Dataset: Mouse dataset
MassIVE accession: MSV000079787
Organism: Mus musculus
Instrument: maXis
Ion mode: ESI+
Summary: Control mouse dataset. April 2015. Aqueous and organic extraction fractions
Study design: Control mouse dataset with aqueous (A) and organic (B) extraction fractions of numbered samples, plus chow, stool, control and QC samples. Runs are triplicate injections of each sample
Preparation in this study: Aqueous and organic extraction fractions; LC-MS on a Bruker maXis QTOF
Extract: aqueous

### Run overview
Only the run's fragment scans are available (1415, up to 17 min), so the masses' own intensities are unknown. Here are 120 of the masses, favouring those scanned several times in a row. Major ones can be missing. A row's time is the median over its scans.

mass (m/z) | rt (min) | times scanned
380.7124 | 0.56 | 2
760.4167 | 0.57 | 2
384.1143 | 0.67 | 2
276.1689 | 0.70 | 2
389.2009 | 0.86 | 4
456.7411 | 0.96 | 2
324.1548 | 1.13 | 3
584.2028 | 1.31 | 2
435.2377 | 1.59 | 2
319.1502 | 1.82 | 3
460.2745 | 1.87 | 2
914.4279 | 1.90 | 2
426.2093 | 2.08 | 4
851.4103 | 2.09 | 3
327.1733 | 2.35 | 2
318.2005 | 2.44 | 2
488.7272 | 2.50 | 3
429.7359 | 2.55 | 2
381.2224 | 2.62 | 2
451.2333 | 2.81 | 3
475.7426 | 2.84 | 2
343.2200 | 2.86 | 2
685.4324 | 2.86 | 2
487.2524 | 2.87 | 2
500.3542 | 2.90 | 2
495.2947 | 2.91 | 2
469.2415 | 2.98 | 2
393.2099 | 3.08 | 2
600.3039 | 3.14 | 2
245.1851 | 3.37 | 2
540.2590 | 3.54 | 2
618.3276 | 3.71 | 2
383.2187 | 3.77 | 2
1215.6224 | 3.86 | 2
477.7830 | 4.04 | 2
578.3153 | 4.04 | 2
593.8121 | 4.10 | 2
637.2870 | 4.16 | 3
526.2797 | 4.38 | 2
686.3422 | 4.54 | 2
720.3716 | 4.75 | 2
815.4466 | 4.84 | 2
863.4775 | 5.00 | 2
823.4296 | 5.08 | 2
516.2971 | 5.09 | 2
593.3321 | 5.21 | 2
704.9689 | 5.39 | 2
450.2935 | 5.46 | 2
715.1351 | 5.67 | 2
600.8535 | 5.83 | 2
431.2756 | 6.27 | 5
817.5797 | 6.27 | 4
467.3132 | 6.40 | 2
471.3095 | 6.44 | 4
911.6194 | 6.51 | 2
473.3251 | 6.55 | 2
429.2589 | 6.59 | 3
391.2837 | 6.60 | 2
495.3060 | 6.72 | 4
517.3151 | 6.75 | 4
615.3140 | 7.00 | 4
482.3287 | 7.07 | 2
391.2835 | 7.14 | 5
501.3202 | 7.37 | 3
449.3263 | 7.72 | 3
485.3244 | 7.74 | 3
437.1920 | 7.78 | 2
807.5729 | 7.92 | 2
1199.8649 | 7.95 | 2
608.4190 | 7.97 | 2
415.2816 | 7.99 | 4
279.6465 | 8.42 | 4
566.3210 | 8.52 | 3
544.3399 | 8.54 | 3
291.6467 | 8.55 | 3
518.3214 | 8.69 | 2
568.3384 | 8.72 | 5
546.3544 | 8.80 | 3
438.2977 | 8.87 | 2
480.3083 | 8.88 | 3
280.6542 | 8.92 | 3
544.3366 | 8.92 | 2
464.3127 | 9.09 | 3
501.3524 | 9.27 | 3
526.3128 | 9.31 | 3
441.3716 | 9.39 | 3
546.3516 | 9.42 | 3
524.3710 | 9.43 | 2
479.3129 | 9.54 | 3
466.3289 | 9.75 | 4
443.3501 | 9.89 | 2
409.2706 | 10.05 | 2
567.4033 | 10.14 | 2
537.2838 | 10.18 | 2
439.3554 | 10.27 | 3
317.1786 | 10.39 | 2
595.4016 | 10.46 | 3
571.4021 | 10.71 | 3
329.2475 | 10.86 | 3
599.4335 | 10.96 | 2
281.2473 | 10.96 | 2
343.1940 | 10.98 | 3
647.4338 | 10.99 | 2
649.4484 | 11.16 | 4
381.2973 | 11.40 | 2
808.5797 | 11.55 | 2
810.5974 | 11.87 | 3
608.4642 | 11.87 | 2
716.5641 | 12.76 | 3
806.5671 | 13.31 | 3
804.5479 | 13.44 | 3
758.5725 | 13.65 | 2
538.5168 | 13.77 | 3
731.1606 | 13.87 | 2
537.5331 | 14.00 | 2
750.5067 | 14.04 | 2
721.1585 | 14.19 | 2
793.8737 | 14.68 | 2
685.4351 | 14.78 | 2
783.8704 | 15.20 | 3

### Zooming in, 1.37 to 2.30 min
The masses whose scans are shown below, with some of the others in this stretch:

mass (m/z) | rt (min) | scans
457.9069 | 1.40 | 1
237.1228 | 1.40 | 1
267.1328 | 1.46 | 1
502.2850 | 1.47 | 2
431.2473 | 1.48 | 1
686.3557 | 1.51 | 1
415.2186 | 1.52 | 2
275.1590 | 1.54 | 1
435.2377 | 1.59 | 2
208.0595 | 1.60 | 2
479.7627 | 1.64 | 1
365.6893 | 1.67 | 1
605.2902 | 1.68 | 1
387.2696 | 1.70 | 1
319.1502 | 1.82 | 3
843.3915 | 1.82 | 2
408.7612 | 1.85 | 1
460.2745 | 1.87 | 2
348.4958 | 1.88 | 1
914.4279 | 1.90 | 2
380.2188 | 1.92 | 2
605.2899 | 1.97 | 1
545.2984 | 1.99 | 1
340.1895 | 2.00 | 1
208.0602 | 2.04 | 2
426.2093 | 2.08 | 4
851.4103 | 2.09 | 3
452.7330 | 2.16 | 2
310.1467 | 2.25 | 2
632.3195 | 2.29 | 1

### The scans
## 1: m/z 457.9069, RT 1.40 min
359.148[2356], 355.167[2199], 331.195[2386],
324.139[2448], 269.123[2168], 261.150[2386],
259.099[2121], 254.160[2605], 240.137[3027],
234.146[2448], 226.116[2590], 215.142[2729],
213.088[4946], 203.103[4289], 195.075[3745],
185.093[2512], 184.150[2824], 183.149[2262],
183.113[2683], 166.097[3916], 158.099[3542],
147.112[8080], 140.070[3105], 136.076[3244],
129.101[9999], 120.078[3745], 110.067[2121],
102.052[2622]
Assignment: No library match. Formula: undetermined. Low-mass fragments fit 147.112 C6H15N2O2+, 136.076 C8H10NO+. Often a marker: 136.076 (tyrosine immonium); isomers are possible.

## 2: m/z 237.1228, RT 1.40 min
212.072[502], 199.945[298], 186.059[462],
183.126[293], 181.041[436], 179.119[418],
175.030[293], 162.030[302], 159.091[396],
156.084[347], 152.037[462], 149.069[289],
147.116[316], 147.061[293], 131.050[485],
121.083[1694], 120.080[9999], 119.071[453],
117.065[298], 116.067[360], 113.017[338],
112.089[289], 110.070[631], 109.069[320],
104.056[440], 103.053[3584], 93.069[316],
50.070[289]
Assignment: Ion C12H17N2O3+, likely [M+H]+ of C12H16N2O3; structure open. Likely class: Carboxylic acids and derivatives.
Peak assignments:
103.053 C8H7+

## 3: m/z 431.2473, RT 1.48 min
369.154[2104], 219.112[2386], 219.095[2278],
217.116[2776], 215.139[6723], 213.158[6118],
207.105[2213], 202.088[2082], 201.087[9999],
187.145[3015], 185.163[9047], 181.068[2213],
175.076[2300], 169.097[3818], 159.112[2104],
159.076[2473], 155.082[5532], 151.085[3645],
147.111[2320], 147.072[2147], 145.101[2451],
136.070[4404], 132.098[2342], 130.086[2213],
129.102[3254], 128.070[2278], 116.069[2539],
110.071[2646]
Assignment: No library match. Formula: undetermined. Low-mass fragments fit 145.101 C11H13+, 130.086 C6H12NO2+.

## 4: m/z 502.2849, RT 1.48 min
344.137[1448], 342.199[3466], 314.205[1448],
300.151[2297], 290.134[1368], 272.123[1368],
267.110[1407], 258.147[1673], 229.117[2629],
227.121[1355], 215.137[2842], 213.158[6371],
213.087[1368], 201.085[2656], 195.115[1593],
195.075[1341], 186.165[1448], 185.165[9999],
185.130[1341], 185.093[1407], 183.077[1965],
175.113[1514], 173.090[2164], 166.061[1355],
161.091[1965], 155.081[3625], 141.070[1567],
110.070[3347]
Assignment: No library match. Formula: undetermined. Low-mass fragments fit 161.091 C6H13N2O3+, 141.070 C11H9+, 110.070 C5H8N3+. Often a marker: 110.070 (histidine immonium); isomers are possible.

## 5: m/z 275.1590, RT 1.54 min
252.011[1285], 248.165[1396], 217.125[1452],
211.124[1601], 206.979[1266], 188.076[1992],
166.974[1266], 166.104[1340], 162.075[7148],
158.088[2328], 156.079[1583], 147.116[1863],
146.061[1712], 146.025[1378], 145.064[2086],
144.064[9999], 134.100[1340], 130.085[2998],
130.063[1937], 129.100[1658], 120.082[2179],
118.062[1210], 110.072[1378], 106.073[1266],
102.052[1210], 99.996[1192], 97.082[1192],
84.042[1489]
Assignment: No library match. Ranked ion formulas (unconfirmed): C12H23N2O5+, score 0.10. Low-mass fragments fit 147.116 C11H15+, 144.064 C6H10NO3+.

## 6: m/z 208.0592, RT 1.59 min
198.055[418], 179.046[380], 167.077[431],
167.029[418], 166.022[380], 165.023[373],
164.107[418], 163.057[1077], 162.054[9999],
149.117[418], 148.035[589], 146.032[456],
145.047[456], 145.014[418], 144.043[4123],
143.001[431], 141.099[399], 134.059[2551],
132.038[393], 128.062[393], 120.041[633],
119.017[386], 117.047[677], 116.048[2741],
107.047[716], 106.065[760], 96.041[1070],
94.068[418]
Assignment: Ion C10H10NO4+, likely [M+H]+ of C10H9NO4; structure open. Likely class: Indoles and derivatives.
Possible structures for C10H9NO4 [M+H]+ (probability):
2-(7-hydroxy-2-oxo-1,3-dihydroindol-3-yl)acetic acid, O=C(O)CC1C(=O)Nc2c(O)cccc21, p=0.14
2-(6-hydroxy-2-oxo-1,3-dihydroindol-3-yl)acetic acid, O=C(O)CC1C(=O)Nc2cc(O)ccc21, p=0.05
2-(5-hydroxy-2-oxo-1,3-dihydroindol-3-yl)acetic acid, O=C(O)CC1C(=O)Nc2ccc(O)cc21 (in silico), p=0.03
something else, p=0.78
Peak assignments:
106.065 C7H8N+
116.048 C8H6N+ loss of C2H4O4
134.059 C8H8NO+ loss of C2H2O3
144.043 C9H6NO+ loss of CH2O2 + H2O
162.054 C9H8NO2+ loss of CH2O2

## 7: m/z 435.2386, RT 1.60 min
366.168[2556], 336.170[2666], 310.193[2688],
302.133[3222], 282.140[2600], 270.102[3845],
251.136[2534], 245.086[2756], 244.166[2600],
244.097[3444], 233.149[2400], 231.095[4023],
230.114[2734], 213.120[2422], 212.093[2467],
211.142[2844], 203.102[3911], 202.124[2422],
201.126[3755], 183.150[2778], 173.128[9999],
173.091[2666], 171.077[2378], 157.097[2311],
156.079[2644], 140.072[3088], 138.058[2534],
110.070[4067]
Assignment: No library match. Formula: undetermined. Low-mass fragments fit 173.091 C7H13N2O3+, 156.079 C11H10N+.

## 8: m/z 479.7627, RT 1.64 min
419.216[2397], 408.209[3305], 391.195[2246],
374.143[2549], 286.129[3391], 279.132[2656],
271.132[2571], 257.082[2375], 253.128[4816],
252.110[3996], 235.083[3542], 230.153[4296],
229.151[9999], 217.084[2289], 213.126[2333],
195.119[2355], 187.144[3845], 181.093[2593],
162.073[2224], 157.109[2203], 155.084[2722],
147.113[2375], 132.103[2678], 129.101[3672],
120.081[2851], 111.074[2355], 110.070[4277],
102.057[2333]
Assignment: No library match. Formula: undetermined. Low-mass fragments fit 110.070 C5H8N3+. Often a marker: 110.070 (histidine immonium); isomers are possible.

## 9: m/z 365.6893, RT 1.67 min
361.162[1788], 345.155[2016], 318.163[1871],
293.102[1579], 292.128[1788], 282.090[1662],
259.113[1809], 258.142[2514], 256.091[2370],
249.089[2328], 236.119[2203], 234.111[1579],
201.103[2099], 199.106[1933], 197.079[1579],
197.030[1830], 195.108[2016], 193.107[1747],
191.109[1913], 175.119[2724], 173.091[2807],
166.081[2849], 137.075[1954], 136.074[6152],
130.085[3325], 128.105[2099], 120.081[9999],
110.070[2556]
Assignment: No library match. Formula: undetermined. Low-mass fragments fit 110.070 C5H8N3+. Often a marker: 110.070 (histidine immonium); isomers are possible.

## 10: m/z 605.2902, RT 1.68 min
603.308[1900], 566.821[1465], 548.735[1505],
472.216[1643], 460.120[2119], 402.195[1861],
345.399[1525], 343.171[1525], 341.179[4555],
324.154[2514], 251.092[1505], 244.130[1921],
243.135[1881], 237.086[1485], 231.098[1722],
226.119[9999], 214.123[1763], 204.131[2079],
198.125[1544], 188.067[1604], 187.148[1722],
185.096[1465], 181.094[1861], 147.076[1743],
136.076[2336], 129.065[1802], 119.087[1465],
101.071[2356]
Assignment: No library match. Formula: undetermined. Low-mass fragments fit 136.076 C8H10NO+, 129.065 C5H9N2O2+, 101.071 C4H9N2O+. Often a marker: 136.076 (tyrosine immonium); isomers are possible.

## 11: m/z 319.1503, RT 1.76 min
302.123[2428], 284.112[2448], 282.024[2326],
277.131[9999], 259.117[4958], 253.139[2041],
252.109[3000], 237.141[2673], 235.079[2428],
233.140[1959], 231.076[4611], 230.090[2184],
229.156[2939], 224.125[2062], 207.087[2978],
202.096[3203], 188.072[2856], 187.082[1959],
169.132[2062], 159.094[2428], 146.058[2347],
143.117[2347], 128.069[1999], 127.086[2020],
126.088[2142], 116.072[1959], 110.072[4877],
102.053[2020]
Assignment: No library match. Formula: undetermined. Mass differences fit NH3 to 302.123, H2O + NH3 to 284.112, C6H8O6 to 143.117, C8H13NO5 to 116.072.

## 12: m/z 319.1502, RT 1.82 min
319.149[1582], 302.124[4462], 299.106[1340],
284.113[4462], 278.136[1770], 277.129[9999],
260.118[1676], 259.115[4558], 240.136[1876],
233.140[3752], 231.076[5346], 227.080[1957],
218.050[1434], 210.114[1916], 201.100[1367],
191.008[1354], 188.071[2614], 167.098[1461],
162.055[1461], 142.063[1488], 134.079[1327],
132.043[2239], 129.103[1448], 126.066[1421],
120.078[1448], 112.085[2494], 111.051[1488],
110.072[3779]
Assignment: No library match. Formula: undetermined. Mass differences fit NH3 to 302.124, H2O + NH3 to 284.113.

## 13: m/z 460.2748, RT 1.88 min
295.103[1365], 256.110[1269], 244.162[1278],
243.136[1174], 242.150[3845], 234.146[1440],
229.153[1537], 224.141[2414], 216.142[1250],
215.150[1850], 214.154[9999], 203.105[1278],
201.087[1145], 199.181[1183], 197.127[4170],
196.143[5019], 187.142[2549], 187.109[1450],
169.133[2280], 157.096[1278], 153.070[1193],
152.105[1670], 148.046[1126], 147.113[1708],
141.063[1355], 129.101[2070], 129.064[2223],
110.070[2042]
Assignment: Ion C20H38N5O7+, likely [M+H]+ of C20H37N5O7; structure open. A better scan would help confirm this.
Peak assignments:
110.070 C5H8N3+
129.064 C5H9N2O2+
147.113 C6H15N2O2+
152.105 C9H14NO+
153.070 C12H9+
157.096 C7H13N2O2+
169.133 C9H17N2O+
187.109 C11H13N3+•
196.143 C10H18N3O+
197.127 C10H17N2O2+
199.181 C11H23N2O+
201.087 C8H13N2O4+
203.105 C13H15O2+
214.154 C10H20N3O2+
215.150 C9H19N4O2+
224.141 C13H20O3+•
229.153 C11H21N2O3+
243.136 C16H19O2+

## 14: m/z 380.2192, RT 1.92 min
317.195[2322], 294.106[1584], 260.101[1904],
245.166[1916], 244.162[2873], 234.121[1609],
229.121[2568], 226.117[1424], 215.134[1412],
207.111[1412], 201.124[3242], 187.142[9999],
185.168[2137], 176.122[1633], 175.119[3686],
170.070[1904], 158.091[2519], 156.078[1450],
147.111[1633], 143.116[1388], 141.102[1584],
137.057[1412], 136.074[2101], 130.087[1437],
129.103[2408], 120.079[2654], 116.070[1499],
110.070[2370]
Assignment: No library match. Formula: undetermined. Low-mass fragments fit 158.091 C6H12N3O2+, 147.111 C6H15N2O2+, 141.102 C7H13N2O+, 116.070 C5H10NO2+, 110.070 C5H8N3+. Often a marker: 110.070 (histidine immonium); isomers are possible.

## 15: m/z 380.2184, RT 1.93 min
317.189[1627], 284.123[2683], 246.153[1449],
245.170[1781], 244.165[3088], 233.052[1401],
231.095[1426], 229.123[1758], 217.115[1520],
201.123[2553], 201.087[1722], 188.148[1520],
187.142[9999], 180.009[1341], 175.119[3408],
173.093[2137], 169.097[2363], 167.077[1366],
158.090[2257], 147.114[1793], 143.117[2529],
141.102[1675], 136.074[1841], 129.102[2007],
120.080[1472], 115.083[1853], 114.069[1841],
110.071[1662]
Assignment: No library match. Formula: undetermined. Low-mass fragments fit 141.102 C7H13N2O+.

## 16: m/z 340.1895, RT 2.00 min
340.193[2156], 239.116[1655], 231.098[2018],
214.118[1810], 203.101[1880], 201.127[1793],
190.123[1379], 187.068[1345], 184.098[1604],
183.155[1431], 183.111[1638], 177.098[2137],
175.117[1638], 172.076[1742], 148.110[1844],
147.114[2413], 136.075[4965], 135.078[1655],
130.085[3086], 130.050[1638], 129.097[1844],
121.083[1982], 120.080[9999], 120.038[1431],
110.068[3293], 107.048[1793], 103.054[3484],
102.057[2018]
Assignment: Tentative composition C21H26NO3+. Much of the strong signal is not assigned to this ion.

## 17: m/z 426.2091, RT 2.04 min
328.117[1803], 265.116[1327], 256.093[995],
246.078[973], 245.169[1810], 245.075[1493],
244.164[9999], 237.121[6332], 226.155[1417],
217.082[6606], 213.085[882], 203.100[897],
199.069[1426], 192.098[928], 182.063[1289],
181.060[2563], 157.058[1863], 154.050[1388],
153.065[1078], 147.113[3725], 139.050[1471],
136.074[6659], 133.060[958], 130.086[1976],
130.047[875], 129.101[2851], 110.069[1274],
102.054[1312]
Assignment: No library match. Formula: undetermined. Low-mass fragments fit 154.050 C7H8NO3+, 102.054 C4H8NO2+.

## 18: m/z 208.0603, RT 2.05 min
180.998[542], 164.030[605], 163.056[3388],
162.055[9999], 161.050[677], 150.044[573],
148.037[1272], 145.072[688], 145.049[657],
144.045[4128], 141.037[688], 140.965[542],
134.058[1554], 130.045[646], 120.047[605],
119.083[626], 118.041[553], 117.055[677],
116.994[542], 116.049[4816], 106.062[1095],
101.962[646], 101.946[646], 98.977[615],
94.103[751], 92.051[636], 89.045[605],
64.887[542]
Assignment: Tentative composition C10H10NO4+. A better scan would help confirm this.
Peak assignments:
116.049 C8H6N+ loss of C2H4O4
144.045 C9H6NO+ loss of CH2O2 + H2O
162.055 C9H8NO2+ loss of CH2O2

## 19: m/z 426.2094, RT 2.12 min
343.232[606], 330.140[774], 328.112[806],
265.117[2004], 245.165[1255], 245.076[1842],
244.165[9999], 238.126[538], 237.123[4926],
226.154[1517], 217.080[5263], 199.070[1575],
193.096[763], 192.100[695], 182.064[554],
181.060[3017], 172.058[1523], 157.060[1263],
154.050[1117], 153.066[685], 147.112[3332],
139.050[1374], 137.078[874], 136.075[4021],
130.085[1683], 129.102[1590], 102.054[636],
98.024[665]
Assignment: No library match. Formula: undetermined. Low-mass fragments fit 157.060 C6H9N2O3+, 154.050 C7H8NO3+, 147.112 C6H15N2O2+, 102.054 C4H8NO2+, 98.024 C4H4NO2+.

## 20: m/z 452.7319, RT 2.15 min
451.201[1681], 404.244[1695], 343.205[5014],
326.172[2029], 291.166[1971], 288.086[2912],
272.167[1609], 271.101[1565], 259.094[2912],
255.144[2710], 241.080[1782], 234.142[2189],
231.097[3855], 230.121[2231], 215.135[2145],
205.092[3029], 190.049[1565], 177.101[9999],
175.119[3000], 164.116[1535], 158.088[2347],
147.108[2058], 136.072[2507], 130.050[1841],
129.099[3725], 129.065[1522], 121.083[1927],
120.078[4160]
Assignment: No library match. Formula: undetermined. Low-mass fragments fit 130.050 C5H8NO3+, 129.065 C5H9N2O2+.

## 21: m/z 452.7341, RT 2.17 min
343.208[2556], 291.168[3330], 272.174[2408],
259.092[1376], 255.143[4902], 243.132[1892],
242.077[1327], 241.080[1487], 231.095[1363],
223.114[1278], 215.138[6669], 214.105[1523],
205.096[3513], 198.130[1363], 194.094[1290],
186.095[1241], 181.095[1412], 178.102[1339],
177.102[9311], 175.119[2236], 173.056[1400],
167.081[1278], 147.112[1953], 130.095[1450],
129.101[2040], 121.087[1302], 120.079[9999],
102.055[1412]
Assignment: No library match. Formula: undetermined. Low-mass fragments fit 147.112 C6H15N2O2+, 102.055 C4H8NO2+.

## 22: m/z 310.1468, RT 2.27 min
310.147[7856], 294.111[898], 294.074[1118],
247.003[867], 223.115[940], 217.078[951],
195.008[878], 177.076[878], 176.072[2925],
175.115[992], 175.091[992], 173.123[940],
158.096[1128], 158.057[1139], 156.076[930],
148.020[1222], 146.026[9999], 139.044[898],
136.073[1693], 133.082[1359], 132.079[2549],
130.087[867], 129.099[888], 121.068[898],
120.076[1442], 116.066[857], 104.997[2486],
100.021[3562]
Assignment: Tentative composition C16H24NO3S+.
Peak assignments:
100.021 C4H6NS+
121.068 C5H13OS+
146.026 C5H8NO2S+
148.020 C8H6NS+
158.096 C11H12N+
175.115 C9H19OS+
223.115 C13H19OS+ loss of C3H5NO2
310.147 C16H24NO3S+ (precursor)

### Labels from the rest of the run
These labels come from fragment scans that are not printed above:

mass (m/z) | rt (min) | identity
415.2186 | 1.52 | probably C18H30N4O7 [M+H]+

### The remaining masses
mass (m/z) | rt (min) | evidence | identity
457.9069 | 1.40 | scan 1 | unassigned
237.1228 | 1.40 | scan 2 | probably C12H16N2O3 [M+H]+
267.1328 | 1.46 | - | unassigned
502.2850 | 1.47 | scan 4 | unassigned
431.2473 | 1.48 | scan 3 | unassigned
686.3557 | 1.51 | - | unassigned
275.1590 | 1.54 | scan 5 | unassigned
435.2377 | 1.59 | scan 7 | unassigned
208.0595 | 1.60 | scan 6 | probably C10H9NO4 [M+H]+
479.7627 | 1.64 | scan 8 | unassigned
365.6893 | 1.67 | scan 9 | unassigned
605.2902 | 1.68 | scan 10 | unassigned
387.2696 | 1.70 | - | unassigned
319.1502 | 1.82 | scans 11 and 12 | unassigned
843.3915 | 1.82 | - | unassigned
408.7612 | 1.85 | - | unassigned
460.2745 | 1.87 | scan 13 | probably C20H37N5O7 [M+H]+
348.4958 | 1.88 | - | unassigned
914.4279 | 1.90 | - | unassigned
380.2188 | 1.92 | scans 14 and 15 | unassigned
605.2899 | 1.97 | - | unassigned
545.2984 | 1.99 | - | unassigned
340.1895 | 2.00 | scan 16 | tentatively C21H26NO3+ (the spectrum may be mixed)
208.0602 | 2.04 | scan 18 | tentatively C10H10NO4+
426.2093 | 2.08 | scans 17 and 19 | unassigned
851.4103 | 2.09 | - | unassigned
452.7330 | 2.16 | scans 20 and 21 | unassigned
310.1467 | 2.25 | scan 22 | tentatively C16H24NO3S+
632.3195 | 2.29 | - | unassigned